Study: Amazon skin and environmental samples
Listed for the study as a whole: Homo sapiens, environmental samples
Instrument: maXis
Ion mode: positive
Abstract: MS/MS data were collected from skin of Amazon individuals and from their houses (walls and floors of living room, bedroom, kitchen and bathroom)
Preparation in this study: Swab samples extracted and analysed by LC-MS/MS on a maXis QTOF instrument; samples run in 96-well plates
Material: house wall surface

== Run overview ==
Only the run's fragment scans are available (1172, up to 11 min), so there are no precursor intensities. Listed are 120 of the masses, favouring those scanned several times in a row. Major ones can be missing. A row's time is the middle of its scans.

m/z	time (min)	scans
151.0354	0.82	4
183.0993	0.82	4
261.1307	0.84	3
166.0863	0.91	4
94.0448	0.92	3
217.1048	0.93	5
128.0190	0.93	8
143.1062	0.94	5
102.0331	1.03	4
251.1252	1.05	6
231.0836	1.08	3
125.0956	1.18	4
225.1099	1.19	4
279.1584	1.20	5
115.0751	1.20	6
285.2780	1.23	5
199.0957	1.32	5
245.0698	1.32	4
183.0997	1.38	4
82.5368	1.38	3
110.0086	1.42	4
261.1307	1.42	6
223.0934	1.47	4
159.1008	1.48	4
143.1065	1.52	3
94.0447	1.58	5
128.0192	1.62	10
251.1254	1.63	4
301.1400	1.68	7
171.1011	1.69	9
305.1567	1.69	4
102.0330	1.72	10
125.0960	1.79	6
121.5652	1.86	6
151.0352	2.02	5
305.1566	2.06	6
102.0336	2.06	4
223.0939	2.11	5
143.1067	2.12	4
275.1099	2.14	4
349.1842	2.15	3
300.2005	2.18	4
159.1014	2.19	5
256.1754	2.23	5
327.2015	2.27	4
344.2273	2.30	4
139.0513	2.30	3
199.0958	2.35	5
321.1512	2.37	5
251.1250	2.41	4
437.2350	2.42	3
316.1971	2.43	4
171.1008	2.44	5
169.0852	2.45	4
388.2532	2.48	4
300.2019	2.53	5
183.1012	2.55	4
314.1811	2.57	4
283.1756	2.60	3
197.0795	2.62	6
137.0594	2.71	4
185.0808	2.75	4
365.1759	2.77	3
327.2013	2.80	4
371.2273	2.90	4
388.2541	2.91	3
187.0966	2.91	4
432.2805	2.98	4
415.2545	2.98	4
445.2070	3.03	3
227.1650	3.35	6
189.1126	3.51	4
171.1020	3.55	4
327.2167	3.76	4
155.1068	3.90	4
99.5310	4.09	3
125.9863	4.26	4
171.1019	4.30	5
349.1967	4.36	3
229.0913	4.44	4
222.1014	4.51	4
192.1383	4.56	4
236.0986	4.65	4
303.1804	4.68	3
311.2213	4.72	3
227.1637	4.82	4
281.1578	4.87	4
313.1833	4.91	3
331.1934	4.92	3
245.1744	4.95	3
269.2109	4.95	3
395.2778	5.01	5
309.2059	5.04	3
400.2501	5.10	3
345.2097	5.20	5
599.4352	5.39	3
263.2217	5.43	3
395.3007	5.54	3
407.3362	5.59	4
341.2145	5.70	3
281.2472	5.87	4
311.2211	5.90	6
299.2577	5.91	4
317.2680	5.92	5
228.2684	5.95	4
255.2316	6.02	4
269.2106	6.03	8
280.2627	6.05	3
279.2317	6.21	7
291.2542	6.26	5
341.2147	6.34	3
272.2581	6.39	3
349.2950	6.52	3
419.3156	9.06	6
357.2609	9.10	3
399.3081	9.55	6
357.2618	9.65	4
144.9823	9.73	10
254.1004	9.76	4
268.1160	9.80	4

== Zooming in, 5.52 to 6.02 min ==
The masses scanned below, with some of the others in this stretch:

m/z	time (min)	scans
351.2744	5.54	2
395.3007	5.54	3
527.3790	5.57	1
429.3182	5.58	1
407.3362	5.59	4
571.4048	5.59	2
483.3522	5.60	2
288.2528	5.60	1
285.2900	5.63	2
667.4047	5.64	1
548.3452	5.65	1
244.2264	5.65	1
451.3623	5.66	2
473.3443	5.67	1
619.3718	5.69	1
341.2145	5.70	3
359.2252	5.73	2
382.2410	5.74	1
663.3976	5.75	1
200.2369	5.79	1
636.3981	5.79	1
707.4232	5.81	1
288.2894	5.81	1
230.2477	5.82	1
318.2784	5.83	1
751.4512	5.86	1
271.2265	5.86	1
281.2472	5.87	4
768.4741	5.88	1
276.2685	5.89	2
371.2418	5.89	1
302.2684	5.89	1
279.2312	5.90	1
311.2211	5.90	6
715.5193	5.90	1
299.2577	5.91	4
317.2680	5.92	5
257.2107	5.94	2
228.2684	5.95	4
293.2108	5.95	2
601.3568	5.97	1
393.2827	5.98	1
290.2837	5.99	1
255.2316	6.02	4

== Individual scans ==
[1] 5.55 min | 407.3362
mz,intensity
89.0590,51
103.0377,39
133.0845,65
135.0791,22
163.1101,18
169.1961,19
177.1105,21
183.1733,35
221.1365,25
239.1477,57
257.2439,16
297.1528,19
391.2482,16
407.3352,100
Fragments with one fitting formula: 169.1961 C12H25+, 89.0590 C4H9O2+.

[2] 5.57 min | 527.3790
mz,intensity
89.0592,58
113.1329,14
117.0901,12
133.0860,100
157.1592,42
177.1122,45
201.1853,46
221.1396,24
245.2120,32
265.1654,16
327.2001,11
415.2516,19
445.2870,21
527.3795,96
Ion C26H55O10+, likely [M+H]+ of C26H54O10; structure open. Estimated probability 0.95. Class: Organooxygen compounds.
Peak formulas, by exact mass: 415.2516 = C18H39O10+ (C8H16 lost) | 327.2001 = C14H31O8+ | 265.1654 = C12H25O6+ | 245.2120 = C14H29O3+ | 221.1396 = C10H21O5+ | 201.1853 = C12H25O2+ | 177.1122 = C8H17O4+ | 157.1592 = C10H21O+ | 133.0860 = C6H13O3+ | 117.0901 = C6H13O2+ | 113.1329 = C8H17+ | 89.0592 = C4H9O2+
Ranked candidates for C26H54O10 [M+H]+: CCCCCCCCOCCOCCOCCOCCOCCOCCOCCOCCOCCO (15%) | other (85%)

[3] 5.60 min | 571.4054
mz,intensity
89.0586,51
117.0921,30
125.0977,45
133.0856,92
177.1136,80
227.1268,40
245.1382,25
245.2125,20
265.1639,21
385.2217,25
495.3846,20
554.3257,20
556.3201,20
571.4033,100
Best ion formula, uncertain: C28H59O11+. A better scan would help confirm this.

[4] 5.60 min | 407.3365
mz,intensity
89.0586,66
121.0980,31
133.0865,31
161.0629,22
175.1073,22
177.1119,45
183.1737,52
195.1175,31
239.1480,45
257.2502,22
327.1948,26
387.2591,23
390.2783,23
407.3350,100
Best ion formula, uncertain: C22H47O6+. Much of the strong signal is not assigned to this ion.

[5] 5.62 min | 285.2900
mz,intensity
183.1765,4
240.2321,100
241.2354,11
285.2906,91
Ion C17H37N2O+, likely [M+H]+ of C17H36N2O; structure open. Estimated probability 0.84.
Peak formulas, by exact mass: 285.2906 = precursor | 240.2321 = C15H30NO+ (C2H7N lost)
Ranked candidates for C17H36N2O [M+H]+: N-[3-(Dimethylamino)propyl]dodecanamide, CCCCCCCCCCCC(=O)NCCCN(C)C (31%) | N-[2-(dimethylamino)ethyl]tridecanamide, CCCCCCCCCCCCC(=O)NCCN(C)C (8%) | N-[3-(ethylamino)propyl]dodecanamide, CCCCCCCCCCCC(=O)NCCCNCC (4%) | other (57%)

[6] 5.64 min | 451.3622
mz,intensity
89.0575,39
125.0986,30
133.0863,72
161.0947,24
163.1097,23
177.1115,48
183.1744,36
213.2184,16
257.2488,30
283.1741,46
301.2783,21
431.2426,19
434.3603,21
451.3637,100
Composition C24H51O7+; not identified further. A better scan would help confirm this.

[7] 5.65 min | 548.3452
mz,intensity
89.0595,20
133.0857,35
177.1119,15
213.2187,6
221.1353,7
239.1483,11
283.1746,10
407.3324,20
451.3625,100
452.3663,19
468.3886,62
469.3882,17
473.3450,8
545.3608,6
Tentatively CCCCCCCCCCCCOCCOCCOCCOCCOCCOCCOS(=O)(=O)O or a related isomer (C24H50O10S, [M+NH4]+). Estimated probability 0.52.
Peak formulas, by exact mass: 451.3625 = C24H51O7+ (H3NO3S lost) | 283.1746 = C12H27O7+ | 239.1483 = C10H23O6+ | 221.1353 = C14H21S+ | 177.1119 = C8H17O4+ | 133.0857 = C6H13O3+ | 89.0595 = C4H9O2+
Ranked candidates for C24H50O10S [M+NH4]+: CCCCCCCCCCCCOCCOCCOCCOCCOCCOCCOS(=O)(=O)O (37%) | other (63%)

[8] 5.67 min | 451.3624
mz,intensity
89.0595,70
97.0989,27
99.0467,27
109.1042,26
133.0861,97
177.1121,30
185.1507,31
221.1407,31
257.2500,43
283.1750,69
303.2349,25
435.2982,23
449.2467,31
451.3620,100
Ion C24H51O7+, likely [M+H]+ of C24H50O7; structure open. Much of the strong signal is not assigned to this ion.

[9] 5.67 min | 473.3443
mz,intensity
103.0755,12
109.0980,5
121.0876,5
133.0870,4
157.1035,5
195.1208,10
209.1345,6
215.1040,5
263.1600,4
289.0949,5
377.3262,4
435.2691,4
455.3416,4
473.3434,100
Elutes with scan 8, and together they fit one molecule, C24H50O7, as [M+H]+ there and [M+Na]+ here. So this ion is probably C24H50NaO7+.

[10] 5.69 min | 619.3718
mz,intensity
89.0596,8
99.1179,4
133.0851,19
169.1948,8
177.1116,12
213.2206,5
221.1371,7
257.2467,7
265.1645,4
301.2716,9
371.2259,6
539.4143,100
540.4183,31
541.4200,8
Ion C28H59O12S+, likely [M+H]+ of C28H58O12S; structure open. Estimated probability 0.92. Class: Organic sulfuric acids and derivatives.
Peak formulas, by exact mass: 539.4143 = C28H59O9+ (SO3 lost) | 371.2259 = C16H35O9+ | 265.1645 = C12H25O6+ | 257.2467 = C16H33O2+ | 213.2206 = C14H29O+ | 177.1116 = C8H17O4+ | 169.1948 = C12H25+ | 133.0851 = C6H13O3+ | 99.1179 = C7H15+ | 89.0596 = C4H9O2+
Ranked candidates for C28H58O12S [M+H]+: CCCCCCCCCCCCOCCOCCOCCOCCOCCOCCOCCOCCOS(=O)(=O)O (47%) | other (53%)

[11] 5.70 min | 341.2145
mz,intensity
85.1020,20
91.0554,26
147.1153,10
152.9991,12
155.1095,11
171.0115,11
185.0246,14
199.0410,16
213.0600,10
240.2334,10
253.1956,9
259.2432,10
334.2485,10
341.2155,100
Fragments with one fitting formula: 85.1020 C6H13+.

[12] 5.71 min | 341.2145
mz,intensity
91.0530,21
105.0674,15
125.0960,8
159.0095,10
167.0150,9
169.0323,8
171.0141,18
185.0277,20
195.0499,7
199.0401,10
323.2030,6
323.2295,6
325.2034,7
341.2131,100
Best ion formula, uncertain: C19H33O3S+.

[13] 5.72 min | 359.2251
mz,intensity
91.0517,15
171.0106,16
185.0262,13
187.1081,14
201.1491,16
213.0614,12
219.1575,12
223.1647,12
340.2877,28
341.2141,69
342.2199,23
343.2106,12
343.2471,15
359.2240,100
Losses from the precursor: H2O to 341.2141.

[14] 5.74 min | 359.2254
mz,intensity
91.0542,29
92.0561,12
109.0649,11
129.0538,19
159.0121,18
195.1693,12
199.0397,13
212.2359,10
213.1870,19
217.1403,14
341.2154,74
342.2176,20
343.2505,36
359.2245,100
Losses from the precursor: H2O to 341.2154. Fragments with one fitting formula: 91.0542 C7H7+.

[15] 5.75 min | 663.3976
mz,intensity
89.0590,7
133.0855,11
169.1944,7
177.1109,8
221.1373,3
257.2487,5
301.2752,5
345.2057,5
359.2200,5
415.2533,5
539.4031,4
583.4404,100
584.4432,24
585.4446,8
Ion C30H63O13S+, likely [M+H]+ of C30H62O13S; structure open. Estimated probability 0.74.
Peak formulas, by exact mass: 583.4404 = C30H63O10+ (SO3 lost) | 415.2533 = C18H39O10+ | 359.2200 = C22H31O4+ | 345.2057 = C21H29O4+ | 301.2752 = C18H37O3+ | 257.2487 = C16H33O2+ | 169.1944 = C12H25+ | 133.0855 = C6H13O3+ | 89.0590 = C4H9O2+
Ranked candidates for C30H62O13S [M+H]+: CCCCCCCCCCCCOCCOCCOCCOCCOCCOCCOCCOCCOCCOS(=O)(=O)O (45%) | other (55%)

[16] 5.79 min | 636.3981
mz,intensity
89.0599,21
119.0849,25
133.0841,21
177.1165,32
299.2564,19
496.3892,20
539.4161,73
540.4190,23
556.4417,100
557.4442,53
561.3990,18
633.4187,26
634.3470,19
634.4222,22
Losses from the precursor: SO3 to 556.4417. Fragments with one fitting formula: 119.0849 C9H11+, 89.0599 C4H9O2+.

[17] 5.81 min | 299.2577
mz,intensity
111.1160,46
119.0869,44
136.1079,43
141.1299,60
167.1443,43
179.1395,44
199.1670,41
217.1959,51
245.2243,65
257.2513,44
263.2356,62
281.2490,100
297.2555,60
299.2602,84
Composition C18H35O3+; not identified further.

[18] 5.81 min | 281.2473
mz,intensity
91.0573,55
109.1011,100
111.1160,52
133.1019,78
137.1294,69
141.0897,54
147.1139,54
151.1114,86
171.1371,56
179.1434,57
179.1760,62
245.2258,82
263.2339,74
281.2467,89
Composition C18H33O2+; not identified further.

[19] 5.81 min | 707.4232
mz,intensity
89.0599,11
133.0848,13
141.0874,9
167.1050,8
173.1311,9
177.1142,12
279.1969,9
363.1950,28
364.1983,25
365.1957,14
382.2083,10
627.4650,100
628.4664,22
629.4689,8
Losses from the precursor: SO3 to 627.4650. Fragments with one fitting formula: 89.0599 C4H9O2+.

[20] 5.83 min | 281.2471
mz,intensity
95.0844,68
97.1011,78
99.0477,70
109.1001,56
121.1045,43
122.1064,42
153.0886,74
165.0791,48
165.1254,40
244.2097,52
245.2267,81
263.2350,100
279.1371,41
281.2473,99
Composition C18H33O2+; not identified further. Much of the strong signal is not assigned to this ion.

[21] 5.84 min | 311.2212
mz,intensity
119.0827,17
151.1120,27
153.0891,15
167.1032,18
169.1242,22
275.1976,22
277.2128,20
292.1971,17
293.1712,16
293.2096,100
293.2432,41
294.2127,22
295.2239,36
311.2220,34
Best ion formula, uncertain: C18H31O4+. Much of the strong signal is not assigned to this ion.

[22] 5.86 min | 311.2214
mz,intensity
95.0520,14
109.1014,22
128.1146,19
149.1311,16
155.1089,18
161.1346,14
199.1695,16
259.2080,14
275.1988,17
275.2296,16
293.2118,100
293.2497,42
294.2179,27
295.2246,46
Ion C18H31O4+, likely [M+H]+ of C18H30O4; structure open.

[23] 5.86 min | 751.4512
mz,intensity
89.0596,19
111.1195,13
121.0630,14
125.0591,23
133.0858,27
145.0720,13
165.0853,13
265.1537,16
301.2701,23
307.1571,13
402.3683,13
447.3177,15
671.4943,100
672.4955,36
Losses from the precursor: SO3 to 671.4943. Fragments with one fitting formula: 89.0596 C4H9O2+.

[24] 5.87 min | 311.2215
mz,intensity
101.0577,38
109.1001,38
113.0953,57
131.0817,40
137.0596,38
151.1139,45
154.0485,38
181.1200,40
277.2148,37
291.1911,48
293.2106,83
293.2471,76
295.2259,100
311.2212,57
Composition C18H31O4+; not identified further.

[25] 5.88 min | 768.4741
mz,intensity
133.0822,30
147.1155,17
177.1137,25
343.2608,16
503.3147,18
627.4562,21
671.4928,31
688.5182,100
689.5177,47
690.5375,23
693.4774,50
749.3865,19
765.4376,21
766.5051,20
Losses from the precursor: SO3 to 688.5182, C2H8NO4P to 627.4562.

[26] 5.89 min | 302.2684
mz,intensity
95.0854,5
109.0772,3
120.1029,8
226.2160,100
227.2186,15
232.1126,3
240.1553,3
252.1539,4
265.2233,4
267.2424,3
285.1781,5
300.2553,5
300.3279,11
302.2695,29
Best ion formula, uncertain: C17H36NO3+. Estimated probability 0.61.
Peak formulas, by exact mass: 302.2695 = precursor | 226.2160 = C14H28NO+ (C3H8O2 lost) | 120.1029 = C5H14NO2+ (C12H22O lost) | 95.0854 = C7H11+

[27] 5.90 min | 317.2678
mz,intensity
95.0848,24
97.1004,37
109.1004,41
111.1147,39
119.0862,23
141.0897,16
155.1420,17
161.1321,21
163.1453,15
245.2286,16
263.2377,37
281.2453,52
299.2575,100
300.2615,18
Best ion formula, uncertain: C18H37O4+.

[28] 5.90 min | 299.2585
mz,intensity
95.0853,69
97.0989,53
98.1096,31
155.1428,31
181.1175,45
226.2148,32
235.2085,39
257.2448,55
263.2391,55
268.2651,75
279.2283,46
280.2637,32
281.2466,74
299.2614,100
Composition C18H35O3+; not identified further.

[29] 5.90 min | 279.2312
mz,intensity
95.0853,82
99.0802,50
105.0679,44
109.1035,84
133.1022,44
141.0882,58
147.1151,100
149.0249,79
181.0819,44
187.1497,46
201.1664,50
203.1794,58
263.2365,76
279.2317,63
Best ion formula, uncertain: C18H31O2+. Much of the strong signal is not assigned to this ion.

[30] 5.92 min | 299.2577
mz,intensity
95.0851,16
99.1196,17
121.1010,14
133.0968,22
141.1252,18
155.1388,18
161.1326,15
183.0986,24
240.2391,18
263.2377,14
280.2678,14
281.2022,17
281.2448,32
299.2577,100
Composition C18H35O3+; not identified further.

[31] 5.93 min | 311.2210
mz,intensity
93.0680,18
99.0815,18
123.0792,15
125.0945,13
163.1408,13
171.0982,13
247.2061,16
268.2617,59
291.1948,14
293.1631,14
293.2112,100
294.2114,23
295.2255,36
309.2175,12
Composition C18H31O4+; not identified further. A better scan would help confirm this.

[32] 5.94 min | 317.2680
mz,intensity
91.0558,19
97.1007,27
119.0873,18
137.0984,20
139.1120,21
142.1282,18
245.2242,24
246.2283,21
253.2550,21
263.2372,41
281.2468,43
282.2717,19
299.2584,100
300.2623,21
Best ion formula, uncertain: C18H37O4+.

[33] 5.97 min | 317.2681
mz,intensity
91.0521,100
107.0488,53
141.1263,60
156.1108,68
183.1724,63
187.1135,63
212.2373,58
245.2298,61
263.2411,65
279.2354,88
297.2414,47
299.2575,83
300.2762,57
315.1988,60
Best ion formula, uncertain: C18H37O4+. Much of the strong signal is not assigned to this ion.

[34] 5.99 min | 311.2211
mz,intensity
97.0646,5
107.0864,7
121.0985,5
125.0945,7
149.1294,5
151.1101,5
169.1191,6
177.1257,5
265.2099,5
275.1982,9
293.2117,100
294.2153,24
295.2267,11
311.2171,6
Ion C18H31O4+, likely [M+H]+ of C18H30O4; structure open. Estimated probability 0.81.
Peak formulas, by exact mass: 293.2117 = C18H29O3+ (H2O lost) | 107.0864 = C8H11+ | 97.0646 = C6H9O+

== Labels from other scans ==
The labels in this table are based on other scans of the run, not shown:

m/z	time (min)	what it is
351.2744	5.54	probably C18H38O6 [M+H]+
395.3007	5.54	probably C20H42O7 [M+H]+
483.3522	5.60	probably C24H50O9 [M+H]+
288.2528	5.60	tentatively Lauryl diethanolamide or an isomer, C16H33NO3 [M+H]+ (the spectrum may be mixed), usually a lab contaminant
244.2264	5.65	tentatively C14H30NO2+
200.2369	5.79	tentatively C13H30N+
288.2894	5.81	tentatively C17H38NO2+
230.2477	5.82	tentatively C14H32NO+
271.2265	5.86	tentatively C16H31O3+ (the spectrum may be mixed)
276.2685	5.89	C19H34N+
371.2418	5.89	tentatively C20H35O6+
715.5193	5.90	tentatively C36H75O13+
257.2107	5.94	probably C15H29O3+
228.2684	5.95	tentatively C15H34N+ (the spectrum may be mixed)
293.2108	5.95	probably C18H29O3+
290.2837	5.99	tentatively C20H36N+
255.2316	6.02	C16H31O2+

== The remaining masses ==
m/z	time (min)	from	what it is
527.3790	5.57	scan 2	probably C26H54O10 [M+H]+
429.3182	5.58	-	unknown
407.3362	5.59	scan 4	tentatively C22H47O6+ (the spectrum may be mixed), in a PEG-type series, so probably a contaminant
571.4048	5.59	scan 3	tentatively C28H59O11+
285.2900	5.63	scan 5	probably C17H36N2O [M+H]+
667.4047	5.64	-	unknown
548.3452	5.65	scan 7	tentatively CCCCCCCCCCCCOCCOCCOCCOCCOCCOCCOS(=O)(=O)O or an isomer, C24H50O10S [M+NH4]+, usually a lab contaminant
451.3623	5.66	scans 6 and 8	probably C24H50O7 [M+H]+ (the spectrum may be mixed), in a PEG-type series, so probably a contaminant
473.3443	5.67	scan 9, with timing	probably [M+Na]+ of the molecule that gives 451.3623 (C24H50O7), in a PEG-type series, so probably a contaminant
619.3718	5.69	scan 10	probably C28H58O12S [M+H]+
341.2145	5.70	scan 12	tentatively C19H33O3S+
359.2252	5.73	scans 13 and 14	unknown
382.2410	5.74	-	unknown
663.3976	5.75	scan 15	probably C30H62O13S [M+H]+
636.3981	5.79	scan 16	unknown
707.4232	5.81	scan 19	unknown
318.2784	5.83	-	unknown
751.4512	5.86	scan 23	unknown
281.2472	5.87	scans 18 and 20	probably C18H33O2+
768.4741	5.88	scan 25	unknown
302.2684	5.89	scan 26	tentatively C17H36NO3+
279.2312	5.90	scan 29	tentatively C18H31O2+ (the spectrum may be mixed)
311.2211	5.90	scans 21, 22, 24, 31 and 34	probably C18H30O4 [M+H]+
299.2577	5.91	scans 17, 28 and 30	probably C18H35O3+
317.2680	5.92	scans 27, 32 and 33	tentatively C18H37O4+
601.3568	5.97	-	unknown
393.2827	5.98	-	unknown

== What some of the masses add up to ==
- At 5.66 min, 2 masses probably come from one molecule, C24H50O7, in a PEG-type series, so probably a contaminant: 451.3623 [M+H]+ and 473.3443 [M+Na]+.